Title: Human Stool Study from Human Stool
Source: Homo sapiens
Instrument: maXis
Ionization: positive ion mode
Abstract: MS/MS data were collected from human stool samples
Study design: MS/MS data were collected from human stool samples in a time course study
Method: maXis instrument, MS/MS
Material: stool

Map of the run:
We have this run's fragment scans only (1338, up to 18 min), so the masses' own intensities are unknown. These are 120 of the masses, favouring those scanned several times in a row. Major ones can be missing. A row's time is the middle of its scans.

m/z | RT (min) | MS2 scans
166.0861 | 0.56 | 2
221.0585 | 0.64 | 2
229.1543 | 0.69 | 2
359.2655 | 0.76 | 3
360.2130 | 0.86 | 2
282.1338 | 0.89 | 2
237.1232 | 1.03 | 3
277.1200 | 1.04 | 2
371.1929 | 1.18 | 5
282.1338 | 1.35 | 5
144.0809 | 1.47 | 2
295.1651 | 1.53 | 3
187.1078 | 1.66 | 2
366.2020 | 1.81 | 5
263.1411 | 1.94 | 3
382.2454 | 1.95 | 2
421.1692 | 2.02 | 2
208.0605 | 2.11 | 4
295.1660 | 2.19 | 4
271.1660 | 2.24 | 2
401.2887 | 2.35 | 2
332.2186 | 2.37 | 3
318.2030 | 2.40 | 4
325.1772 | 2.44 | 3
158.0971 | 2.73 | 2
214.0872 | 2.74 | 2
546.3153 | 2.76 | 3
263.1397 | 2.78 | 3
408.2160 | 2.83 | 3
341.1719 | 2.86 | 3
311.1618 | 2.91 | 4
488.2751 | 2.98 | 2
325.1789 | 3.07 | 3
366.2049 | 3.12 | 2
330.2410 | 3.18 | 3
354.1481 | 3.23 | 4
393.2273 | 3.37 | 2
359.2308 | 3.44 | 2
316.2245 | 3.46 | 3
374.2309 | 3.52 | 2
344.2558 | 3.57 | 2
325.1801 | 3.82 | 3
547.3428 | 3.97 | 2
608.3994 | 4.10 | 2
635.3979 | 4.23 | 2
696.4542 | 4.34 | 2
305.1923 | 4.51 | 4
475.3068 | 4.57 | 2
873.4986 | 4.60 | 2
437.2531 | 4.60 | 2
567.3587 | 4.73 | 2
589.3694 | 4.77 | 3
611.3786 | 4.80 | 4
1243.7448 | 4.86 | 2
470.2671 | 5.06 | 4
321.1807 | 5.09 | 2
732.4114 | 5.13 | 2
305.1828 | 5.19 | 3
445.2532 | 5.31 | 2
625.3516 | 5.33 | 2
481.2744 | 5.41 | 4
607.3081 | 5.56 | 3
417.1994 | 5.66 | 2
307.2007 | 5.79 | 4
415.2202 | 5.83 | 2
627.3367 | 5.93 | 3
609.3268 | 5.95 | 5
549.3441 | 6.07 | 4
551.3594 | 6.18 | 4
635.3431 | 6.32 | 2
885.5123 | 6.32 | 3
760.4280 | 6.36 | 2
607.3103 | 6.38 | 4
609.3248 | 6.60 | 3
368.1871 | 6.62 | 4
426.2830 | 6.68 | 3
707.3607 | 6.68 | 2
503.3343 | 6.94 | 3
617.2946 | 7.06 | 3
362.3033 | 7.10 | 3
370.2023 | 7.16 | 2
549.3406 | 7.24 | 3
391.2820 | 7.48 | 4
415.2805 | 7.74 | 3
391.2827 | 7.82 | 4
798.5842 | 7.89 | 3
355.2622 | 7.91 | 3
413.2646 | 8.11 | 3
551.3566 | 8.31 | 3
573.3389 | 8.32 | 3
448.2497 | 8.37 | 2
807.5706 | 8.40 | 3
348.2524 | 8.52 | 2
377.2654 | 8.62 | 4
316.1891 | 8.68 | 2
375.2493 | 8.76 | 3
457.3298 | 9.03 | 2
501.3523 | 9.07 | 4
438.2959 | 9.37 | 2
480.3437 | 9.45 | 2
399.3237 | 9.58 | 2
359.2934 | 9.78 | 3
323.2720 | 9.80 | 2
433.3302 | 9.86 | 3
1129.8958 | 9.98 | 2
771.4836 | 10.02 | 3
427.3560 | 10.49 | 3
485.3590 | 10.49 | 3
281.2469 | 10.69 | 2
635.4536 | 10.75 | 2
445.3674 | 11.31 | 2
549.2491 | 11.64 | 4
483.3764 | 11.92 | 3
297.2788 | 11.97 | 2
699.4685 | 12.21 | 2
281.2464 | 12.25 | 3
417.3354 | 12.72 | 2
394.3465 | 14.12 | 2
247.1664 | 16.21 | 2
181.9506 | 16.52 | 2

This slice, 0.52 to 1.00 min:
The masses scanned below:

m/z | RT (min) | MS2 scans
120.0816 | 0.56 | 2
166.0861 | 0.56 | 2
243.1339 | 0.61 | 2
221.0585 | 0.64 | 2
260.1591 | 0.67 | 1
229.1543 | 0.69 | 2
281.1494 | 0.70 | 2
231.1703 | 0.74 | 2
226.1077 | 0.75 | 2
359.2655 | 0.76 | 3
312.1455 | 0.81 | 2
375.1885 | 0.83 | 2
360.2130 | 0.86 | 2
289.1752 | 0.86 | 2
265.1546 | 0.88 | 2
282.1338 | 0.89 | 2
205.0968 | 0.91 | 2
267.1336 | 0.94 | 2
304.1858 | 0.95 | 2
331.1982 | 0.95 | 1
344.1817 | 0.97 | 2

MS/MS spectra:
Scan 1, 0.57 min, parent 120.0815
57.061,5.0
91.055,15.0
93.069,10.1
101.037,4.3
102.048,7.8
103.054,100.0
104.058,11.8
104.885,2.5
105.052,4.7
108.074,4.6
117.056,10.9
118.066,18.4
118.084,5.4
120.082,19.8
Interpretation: Losses from the precursor: NH3 to 103.054. Low-mass fragments fit 103.054 C8H7+, 91.055 C7H7+. Often a marker: 91.055 (benzyl or tropylium); isomers are possible.

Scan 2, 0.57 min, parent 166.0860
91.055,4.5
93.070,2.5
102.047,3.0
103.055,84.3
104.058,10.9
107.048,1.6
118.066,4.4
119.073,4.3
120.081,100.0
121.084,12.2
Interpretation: Phenylalanine, C9H11NO2, [M+H]+, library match (level 2). SMILES NC(Cc1ccccc1)C(=O)O Stereochemistry is not determined. (Carboxylic acids and derivatives).
Fragment ions: 120.081 C8H10N+ phenylalanine immonium | 118.066 C8H8N+ loss of CH4O2 | 107.048 C7H7O+ loss of C2H5NO | 103.055 C8H7+ loss of CH5NO2 | 93.070 C7H9+ from *Cc1ccccc1 | 91.055 C7H7+ benzyl/tropylium

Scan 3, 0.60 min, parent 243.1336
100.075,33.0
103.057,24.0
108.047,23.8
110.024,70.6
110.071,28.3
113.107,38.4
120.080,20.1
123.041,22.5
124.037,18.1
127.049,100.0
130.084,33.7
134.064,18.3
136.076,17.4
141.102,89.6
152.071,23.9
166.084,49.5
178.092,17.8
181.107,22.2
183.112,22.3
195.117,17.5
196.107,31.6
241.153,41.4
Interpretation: Tentative composition C11H19N2O4+. This scan alone may not settle the call. Confidence 0.81.
Fragment ions: 183.112 C9H15N2O2+ loss of C2H4O2 | 166.084 C9H12NO2+ loss of C2H7NO2 | 141.102 C7H13N2O+ | 136.076 C8H10NO+ | 130.084 C6H12NO2+ | 127.049 C5H7N2O2+ | 120.080 C8H10N+ | 113.107 C6H13N2+ | 110.024 C5H4NO2+ | 100.075 C5H10NO+

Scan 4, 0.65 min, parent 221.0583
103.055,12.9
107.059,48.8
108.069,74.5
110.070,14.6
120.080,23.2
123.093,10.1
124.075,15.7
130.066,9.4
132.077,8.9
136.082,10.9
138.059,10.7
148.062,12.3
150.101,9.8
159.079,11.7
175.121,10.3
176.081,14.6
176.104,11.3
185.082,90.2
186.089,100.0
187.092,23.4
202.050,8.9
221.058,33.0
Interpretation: C10H10ClN4+; most likely C10H9ClN4 as [M+H]+. No structure assigned. Confidence 0.71.
Fragment ions: 221.058 precursor | 185.082 C10H9N4+ loss of HCl | 120.080 C8H10N+ | 110.070 C5H8N3+ | 107.059 C6H7N2+ | 103.055 C8H7+

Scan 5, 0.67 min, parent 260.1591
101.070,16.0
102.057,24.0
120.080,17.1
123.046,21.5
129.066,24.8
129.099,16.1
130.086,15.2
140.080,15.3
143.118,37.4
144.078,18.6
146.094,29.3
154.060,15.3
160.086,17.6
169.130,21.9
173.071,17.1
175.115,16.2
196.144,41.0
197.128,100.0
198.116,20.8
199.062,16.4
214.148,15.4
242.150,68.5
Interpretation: Tentative composition C11H22N3O4+. Confidence 0.84.
Fragment ions: 242.150 C11H20N3O3+ loss of H2O | 197.128 C10H17N2O2+ loss of CH5NO2 | 196.144 C10H18N3O+ loss of CH2O2 + H2O | 160.086 C9H10N3+ | 143.118 C7H15N2O+ | 140.080 C6H10N3O+ | 130.086 C6H12NO2+ | 129.066 C5H9N2O2+ | 120.080 C8H10N+ | 101.070 C4H9N2O+

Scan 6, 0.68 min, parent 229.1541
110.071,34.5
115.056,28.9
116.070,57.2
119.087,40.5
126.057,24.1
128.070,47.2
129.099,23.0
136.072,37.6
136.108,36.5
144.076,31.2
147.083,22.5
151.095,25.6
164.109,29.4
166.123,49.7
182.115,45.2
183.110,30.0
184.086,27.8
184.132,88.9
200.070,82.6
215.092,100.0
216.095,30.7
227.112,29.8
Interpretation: Tentative composition C11H21N2O3+. The call may need more than this one scan. Much of the strong signal is not assigned to this ion.

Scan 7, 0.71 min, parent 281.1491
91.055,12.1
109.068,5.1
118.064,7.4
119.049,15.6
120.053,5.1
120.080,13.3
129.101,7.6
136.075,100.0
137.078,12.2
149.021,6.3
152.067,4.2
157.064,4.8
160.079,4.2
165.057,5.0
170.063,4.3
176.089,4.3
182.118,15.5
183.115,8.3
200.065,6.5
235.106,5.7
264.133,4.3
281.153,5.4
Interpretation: Tentatively Tyrosyl-Valine, CC(C)C(NC(=O)C(N)Cc1ccc(O)cc1)C(=O)O or a related isomer (C14H20N2O4, [M+H]+). Confidence 0.56. Likely class: Carboxylic acids and derivatives.
Ranked candidates for C14H20N2O4 [M+H]+: Tyrosyl-Valine, CC(C)C(NC(=O)C(N)Cc1ccc(O)cc1)C(=O)O 0.09 | Val-Tyr, CC(C)C(N)C(=O)NC(Cc1ccc(O)cc1)C(=O)O 0.05 | 2-(5-aminopentanoylamino)-3-(4-hydroxyphenyl)propanoic acid, NCCCCC(=O)NC(Cc1ccc(O)cc1)C(=O)O 0.04 | something else 0.82
Fragment ions: 235.106 C12H15N2O3+ loss of C2H6O | 176.089 C7H14NO4+ | 157.064 C11H9O+ | 149.021 C8H5O3+ | 136.075 C8H10NO+ | 129.101 C6H13N2O+ | 120.080 C8H10N+ | 119.049 C8H7O+ | 118.064 C8H8N+ | 91.055 C7H7+

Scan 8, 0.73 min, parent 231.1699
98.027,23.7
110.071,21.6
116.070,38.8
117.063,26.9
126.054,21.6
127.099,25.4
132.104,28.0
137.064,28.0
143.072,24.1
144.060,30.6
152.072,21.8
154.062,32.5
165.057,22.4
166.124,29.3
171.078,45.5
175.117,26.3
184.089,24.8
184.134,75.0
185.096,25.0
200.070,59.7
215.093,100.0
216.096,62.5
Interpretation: Tentative composition C11H23N2O3+. This scan alone may not settle the call. Much of the strong signal is not assigned to this ion.

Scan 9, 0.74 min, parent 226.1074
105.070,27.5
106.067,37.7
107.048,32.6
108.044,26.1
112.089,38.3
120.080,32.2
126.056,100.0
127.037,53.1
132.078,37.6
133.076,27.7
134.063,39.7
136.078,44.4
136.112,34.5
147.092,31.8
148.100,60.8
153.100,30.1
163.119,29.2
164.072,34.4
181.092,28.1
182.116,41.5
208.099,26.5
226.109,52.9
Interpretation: Low-mass fragments fit 136.112 C9H14N+, 120.080 C8H10N+, 105.070 C8H9+. Often a marker: 120.080 (phenylalanine immonium); isomers are possible.

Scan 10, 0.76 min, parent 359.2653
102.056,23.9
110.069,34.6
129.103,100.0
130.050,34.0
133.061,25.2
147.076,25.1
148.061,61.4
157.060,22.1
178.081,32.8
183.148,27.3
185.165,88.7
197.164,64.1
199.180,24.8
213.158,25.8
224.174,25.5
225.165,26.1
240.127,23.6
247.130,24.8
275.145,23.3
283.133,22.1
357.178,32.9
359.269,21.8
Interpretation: Low-mass fragments fit 129.103 C6H13N2O+.

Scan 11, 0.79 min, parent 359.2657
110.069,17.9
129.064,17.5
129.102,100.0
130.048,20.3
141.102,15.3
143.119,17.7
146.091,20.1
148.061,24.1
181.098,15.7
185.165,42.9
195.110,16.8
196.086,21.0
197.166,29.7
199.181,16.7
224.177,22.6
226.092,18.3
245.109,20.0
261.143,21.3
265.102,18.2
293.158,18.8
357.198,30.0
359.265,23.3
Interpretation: Low-mass fragments fit 146.091 C5H12N3O2+, 141.102 C7H13N2O+, 129.102 C6H13N2O+. Formula candidates: C22H35N2O2+, score 0.09.

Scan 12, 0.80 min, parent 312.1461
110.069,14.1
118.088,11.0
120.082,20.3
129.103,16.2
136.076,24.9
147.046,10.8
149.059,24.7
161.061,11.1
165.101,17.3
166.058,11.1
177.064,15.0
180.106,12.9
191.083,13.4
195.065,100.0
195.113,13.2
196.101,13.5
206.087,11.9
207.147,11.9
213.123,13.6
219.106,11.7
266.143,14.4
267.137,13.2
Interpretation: Low-mass fragments fit 129.103 C6H13N2O+.

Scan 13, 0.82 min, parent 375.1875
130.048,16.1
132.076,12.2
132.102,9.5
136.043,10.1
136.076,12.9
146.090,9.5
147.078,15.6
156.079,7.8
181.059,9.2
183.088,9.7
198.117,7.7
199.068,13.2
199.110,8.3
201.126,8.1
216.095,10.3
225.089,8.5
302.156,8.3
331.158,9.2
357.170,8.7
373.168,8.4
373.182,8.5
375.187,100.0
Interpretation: Tentative composition C15H27N4O7+. The call may need more than this one scan. Confidence 0.58.
Fragment ions: 375.187 precursor | 331.158 C13H23N4O6+ loss of C2H4O | 216.095 C8H14N3O4+ | 181.059 C8H9N2O3+ | 156.079 C11H10N+ | 146.090 C5H12N3O2+ | 136.076 C8H10NO+ | 132.102 C6H14NO2+ | 132.076 C4H10N3O2+ | 130.048 C5H8NO3+

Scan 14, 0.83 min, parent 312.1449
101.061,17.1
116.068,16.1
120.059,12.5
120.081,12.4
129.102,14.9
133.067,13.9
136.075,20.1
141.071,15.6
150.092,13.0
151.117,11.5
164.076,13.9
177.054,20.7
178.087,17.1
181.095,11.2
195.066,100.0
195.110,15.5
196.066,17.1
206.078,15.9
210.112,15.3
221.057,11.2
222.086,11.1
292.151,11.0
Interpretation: Losses from the precursor: C6H10O5 to 150.092. Low-mass fragments fit 120.081 C8H10N+.

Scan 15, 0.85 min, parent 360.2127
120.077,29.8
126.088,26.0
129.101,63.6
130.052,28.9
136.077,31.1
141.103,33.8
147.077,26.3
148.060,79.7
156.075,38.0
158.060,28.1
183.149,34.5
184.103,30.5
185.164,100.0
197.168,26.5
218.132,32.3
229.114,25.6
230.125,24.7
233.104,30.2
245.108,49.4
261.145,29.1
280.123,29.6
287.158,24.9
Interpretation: Tentative composition C16H30N3O6+. The call may need more than this one scan. Confidence 0.51.
Fragment ions: 287.158 C13H23N2O5+ loss of C3H7NO | 185.164 C10H21N2O+ | 183.149 C10H19N2O+ | 158.060 C10H8NO+ | 156.075 C6H10N3O2+ | 148.060 C5H10NO4+ | 141.103 C7H13N2O+ | 129.101 C6H13N2O+ | 120.077 C3H10N3O2+

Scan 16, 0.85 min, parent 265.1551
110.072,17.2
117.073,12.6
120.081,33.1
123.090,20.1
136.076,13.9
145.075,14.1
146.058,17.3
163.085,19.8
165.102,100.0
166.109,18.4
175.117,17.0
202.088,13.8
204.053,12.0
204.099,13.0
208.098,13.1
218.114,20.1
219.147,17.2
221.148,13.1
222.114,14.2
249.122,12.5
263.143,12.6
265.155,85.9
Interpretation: C14H21N2O3+; most likely C14H20N2O3 as [M+H]+. No structure assigned. This scan alone may not settle the call. Confidence 0.73.
Fragment ions: 265.155 precursor | 249.122 C13H17N2O3+ loss of CH4 | 219.147 C13H19N2O+ loss of CH2O2 | 165.102 C9H13N2O+ | 163.085 C9H11N2O+ | 146.058 C9H8NO+ | 145.075 C9H9N2+ | 123.090 C7H11N2+ | 120.081 C8H10N+

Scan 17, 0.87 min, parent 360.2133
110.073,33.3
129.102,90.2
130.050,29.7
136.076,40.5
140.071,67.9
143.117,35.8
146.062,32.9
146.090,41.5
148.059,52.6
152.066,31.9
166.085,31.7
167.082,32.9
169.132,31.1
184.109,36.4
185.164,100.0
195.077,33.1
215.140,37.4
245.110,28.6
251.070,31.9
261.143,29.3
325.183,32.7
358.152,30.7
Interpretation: No confident match or formula.

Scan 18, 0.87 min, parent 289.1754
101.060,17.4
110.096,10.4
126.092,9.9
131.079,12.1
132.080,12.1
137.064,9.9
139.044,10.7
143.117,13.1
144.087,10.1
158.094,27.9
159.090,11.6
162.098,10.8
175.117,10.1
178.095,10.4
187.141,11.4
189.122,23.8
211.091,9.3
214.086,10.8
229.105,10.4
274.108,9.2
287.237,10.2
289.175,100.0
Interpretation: Losses from the precursor: C6H10O4 to 143.117. Low-mass fragments fit 110.096 C7H12N+, 101.060 C5H9O2+. Formula candidates: C13H25N2O5+, score 0.10.

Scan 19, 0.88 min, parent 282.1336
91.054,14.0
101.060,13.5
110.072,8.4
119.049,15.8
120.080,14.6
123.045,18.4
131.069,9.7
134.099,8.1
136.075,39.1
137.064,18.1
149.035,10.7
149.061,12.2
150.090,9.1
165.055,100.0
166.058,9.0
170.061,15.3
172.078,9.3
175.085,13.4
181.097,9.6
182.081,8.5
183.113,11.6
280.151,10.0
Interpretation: C14H20NO5+; most likely C14H19NO5 as [M+H]+. No structure assigned. Confidence 0.81. Likely class: Carboxylic acids and derivatives.
Ranked candidates for C14H19NO5 [M+H]+: CC(C)(C)OC(=O)NC(Cc1ccc(O)cc1)C(=O)O 0.22 | O=C(CCCCO)NC(Cc1ccc(O)cc1)C(=O)O (in silico) 0.06 | COCCCC(=O)NC(Cc1ccc(O)cc1)C(=O)O 0.05 | something else 0.67
Fragment ions: 182.081 C9H12NO3+ | 165.055 C9H9O3+ | 150.090 C9H12NO+ | 136.075 C8H10NO+ | 131.069 C6H11O3+ | 120.080 C8H10N+ | 119.049 C8H7O+ | 101.060 C5H9O2+ | 91.054 C7H7+

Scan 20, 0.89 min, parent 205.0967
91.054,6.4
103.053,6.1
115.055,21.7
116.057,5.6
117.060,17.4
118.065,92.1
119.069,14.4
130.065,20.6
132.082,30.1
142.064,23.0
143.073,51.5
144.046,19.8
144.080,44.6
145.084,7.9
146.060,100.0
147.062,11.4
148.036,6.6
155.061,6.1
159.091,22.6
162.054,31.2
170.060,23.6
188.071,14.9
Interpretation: Tentative: Tryptophan (C11H12N2O2, [M+H]+), c1cccc2[nH]cc(CC(N)C(=O)O)c12, or a close isomer. Belongs to Organoheterocyclic compounds > Indoles and derivatives.
Fragment ions: 188.071 C11H10NO2+ loss of NH3 | 170.060 C11H8NO+ loss of H2O + NH3 | 159.091 C10H11N2+ loss of CH2O2 | 146.060 C9H8NO+ loss of C2H5NO | 144.080 C10H10N+ loss of CH3NO2 | 142.064 C10H8N+ loss of CH5NO2 | 130.065 C9H8N+ loss of C2H5NO2 | 118.065 C8H8N+ loss of C3H5NO2 | 115.055 C9H7+ loss of C2H6N2O2 | 91.054 C7H7+

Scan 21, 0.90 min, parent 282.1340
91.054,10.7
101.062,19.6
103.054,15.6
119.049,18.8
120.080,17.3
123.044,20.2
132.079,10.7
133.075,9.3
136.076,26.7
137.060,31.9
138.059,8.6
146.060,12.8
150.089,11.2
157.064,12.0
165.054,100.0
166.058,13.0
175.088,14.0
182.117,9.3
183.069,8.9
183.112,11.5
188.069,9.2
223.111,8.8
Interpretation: Tentative composition C14H20NO5+. Confidence 0.65.
Fragment ions: 188.069 C11H10NO2+ | 182.117 C10H16NO2+ | 165.054 C9H9O3+ | 157.064 C11H9O+ | 146.060 C9H8NO+ | 137.060 C8H9O2+ | 136.076 C8H10NO+ | 132.079 C9H10N+ | 123.044 C7H7O2+ | 120.080 C8H10N+ | 119.049 C8H7O+ | 103.054 C8H7+ | 91.054 C7H7+

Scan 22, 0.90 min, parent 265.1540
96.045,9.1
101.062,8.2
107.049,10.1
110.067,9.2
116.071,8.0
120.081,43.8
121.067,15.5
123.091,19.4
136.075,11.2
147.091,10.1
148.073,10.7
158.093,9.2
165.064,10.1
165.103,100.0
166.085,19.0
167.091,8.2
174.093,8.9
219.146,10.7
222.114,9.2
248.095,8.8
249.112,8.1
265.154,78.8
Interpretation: C14H21N2O3+; most likely C14H20N2O3 as [M+H]+. No structure assigned. Confidence 0.79.
Fragment ions: 265.154 precursor | 219.146 C13H19N2O+ loss of CH2O2 | 166.085 C9H12NO2+ loss of C5H9NO | 165.103 C9H13N2O+ | 165.064 C8H9N2O2+ | 147.091 C9H11N2+ | 136.075 C8H10NO+ | 123.091 C7H11N2+ | 120.081 C8H10N+ | 107.049 C7H7O+

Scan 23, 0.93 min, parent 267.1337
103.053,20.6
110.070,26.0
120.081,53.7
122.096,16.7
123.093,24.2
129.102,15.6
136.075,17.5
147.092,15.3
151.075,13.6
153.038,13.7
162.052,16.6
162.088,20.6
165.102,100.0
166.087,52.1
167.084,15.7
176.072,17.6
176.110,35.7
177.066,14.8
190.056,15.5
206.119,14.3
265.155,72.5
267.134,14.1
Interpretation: Losses from the precursor: C3H9NO2 to 176.072. Low-mass fragments fit 122.096 C8H12N+, 120.081 C8H10N+, 103.053 C8H7+. Often a marker: 120.081 (phenylalanine immonium); isomers are possible.

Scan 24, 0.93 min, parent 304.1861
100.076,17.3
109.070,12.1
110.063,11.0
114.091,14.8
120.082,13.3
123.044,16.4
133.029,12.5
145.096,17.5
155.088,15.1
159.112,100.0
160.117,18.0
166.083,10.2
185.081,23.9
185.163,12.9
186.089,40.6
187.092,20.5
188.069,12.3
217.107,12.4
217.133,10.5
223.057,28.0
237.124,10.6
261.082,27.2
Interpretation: Low-mass fragments fit 145.096 C6H13N2O2+, 100.076 C5H10NO+. Formula candidates: C13H26N3O5+, score 0.10.

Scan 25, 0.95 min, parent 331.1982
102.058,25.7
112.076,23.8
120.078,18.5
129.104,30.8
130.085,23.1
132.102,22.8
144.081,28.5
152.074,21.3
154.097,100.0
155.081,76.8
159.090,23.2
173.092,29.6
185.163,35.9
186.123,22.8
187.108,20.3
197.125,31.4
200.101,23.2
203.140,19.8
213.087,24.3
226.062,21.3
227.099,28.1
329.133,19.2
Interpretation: Low-mass fragments fit 132.102 C6H14NO2+, 112.076 C6H10NO+.

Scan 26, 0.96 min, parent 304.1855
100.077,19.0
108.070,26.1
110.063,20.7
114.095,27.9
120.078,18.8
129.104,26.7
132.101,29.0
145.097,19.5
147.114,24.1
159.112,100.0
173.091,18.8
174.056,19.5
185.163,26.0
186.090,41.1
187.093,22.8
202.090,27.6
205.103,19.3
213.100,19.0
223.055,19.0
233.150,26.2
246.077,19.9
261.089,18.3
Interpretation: Formula candidates: C13H26N3O5+, score 0.09.

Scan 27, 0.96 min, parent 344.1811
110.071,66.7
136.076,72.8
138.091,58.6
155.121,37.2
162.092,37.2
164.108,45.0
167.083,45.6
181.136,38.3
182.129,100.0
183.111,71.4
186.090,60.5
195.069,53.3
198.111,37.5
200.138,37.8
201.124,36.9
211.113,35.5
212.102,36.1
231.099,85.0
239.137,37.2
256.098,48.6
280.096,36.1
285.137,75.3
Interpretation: Tentative composition C15H26N3O6+. The call may need more than this one scan. Confidence 0.59.
Ranked candidates for C15H25N3O6 [M+H]+: Glu-Pro-Val, CC(C)C(NC(=O)C1CCCN1C(=O)C(N)CCC(=O)O)C(=O)O 0.30 | something else 0.70
Fragment ions: 239.137 C12H19N2O3+ | 212.102 C9H14N3O3+ | 200.138 C9H18N3O2+ | 198.111 C10H16NO3+ | 186.090 C12H12NO+ | 183.111 C9H15N2O2+ | 162.092 C10H12NO+ | 138.091 C8H12NO+ | 110.071 C5H8N3+

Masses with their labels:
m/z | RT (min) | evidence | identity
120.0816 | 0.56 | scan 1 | not assigned
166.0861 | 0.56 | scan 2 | putatively Phenylalanine, C9H11NO2 [M+H]+
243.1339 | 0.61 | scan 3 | tentatively C11H19N2O4+
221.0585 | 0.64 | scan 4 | probably C10H9ClN4 [M+H]+
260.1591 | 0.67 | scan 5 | tentatively C11H22N3O4+
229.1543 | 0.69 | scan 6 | tentatively C11H21N2O3+ (the spectrum may be mixed)
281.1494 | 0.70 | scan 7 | tentatively Tyrosyl-Valine or an isomer, C14H20N2O4 [M+H]+
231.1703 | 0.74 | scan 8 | tentatively C11H23N2O3+ (the spectrum may be mixed)
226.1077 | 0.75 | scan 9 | not assigned
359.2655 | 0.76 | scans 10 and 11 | not assigned
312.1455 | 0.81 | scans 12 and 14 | not assigned
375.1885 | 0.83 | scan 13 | tentatively C15H27N4O7+
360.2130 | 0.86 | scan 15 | tentatively C16H30N3O6+
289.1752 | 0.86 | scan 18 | not assigned
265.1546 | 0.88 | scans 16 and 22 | probably C14H20N2O3 [M+H]+
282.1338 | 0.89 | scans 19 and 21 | probably C14H19NO5 [M+H]+
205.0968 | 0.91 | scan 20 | tentatively Tryptophan or an isomer, C11H12N2O2 [M+H]+
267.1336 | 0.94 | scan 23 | not assigned
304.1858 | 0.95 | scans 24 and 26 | not assigned
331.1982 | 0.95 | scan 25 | not assigned
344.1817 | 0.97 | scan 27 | tentatively C15H26N3O6+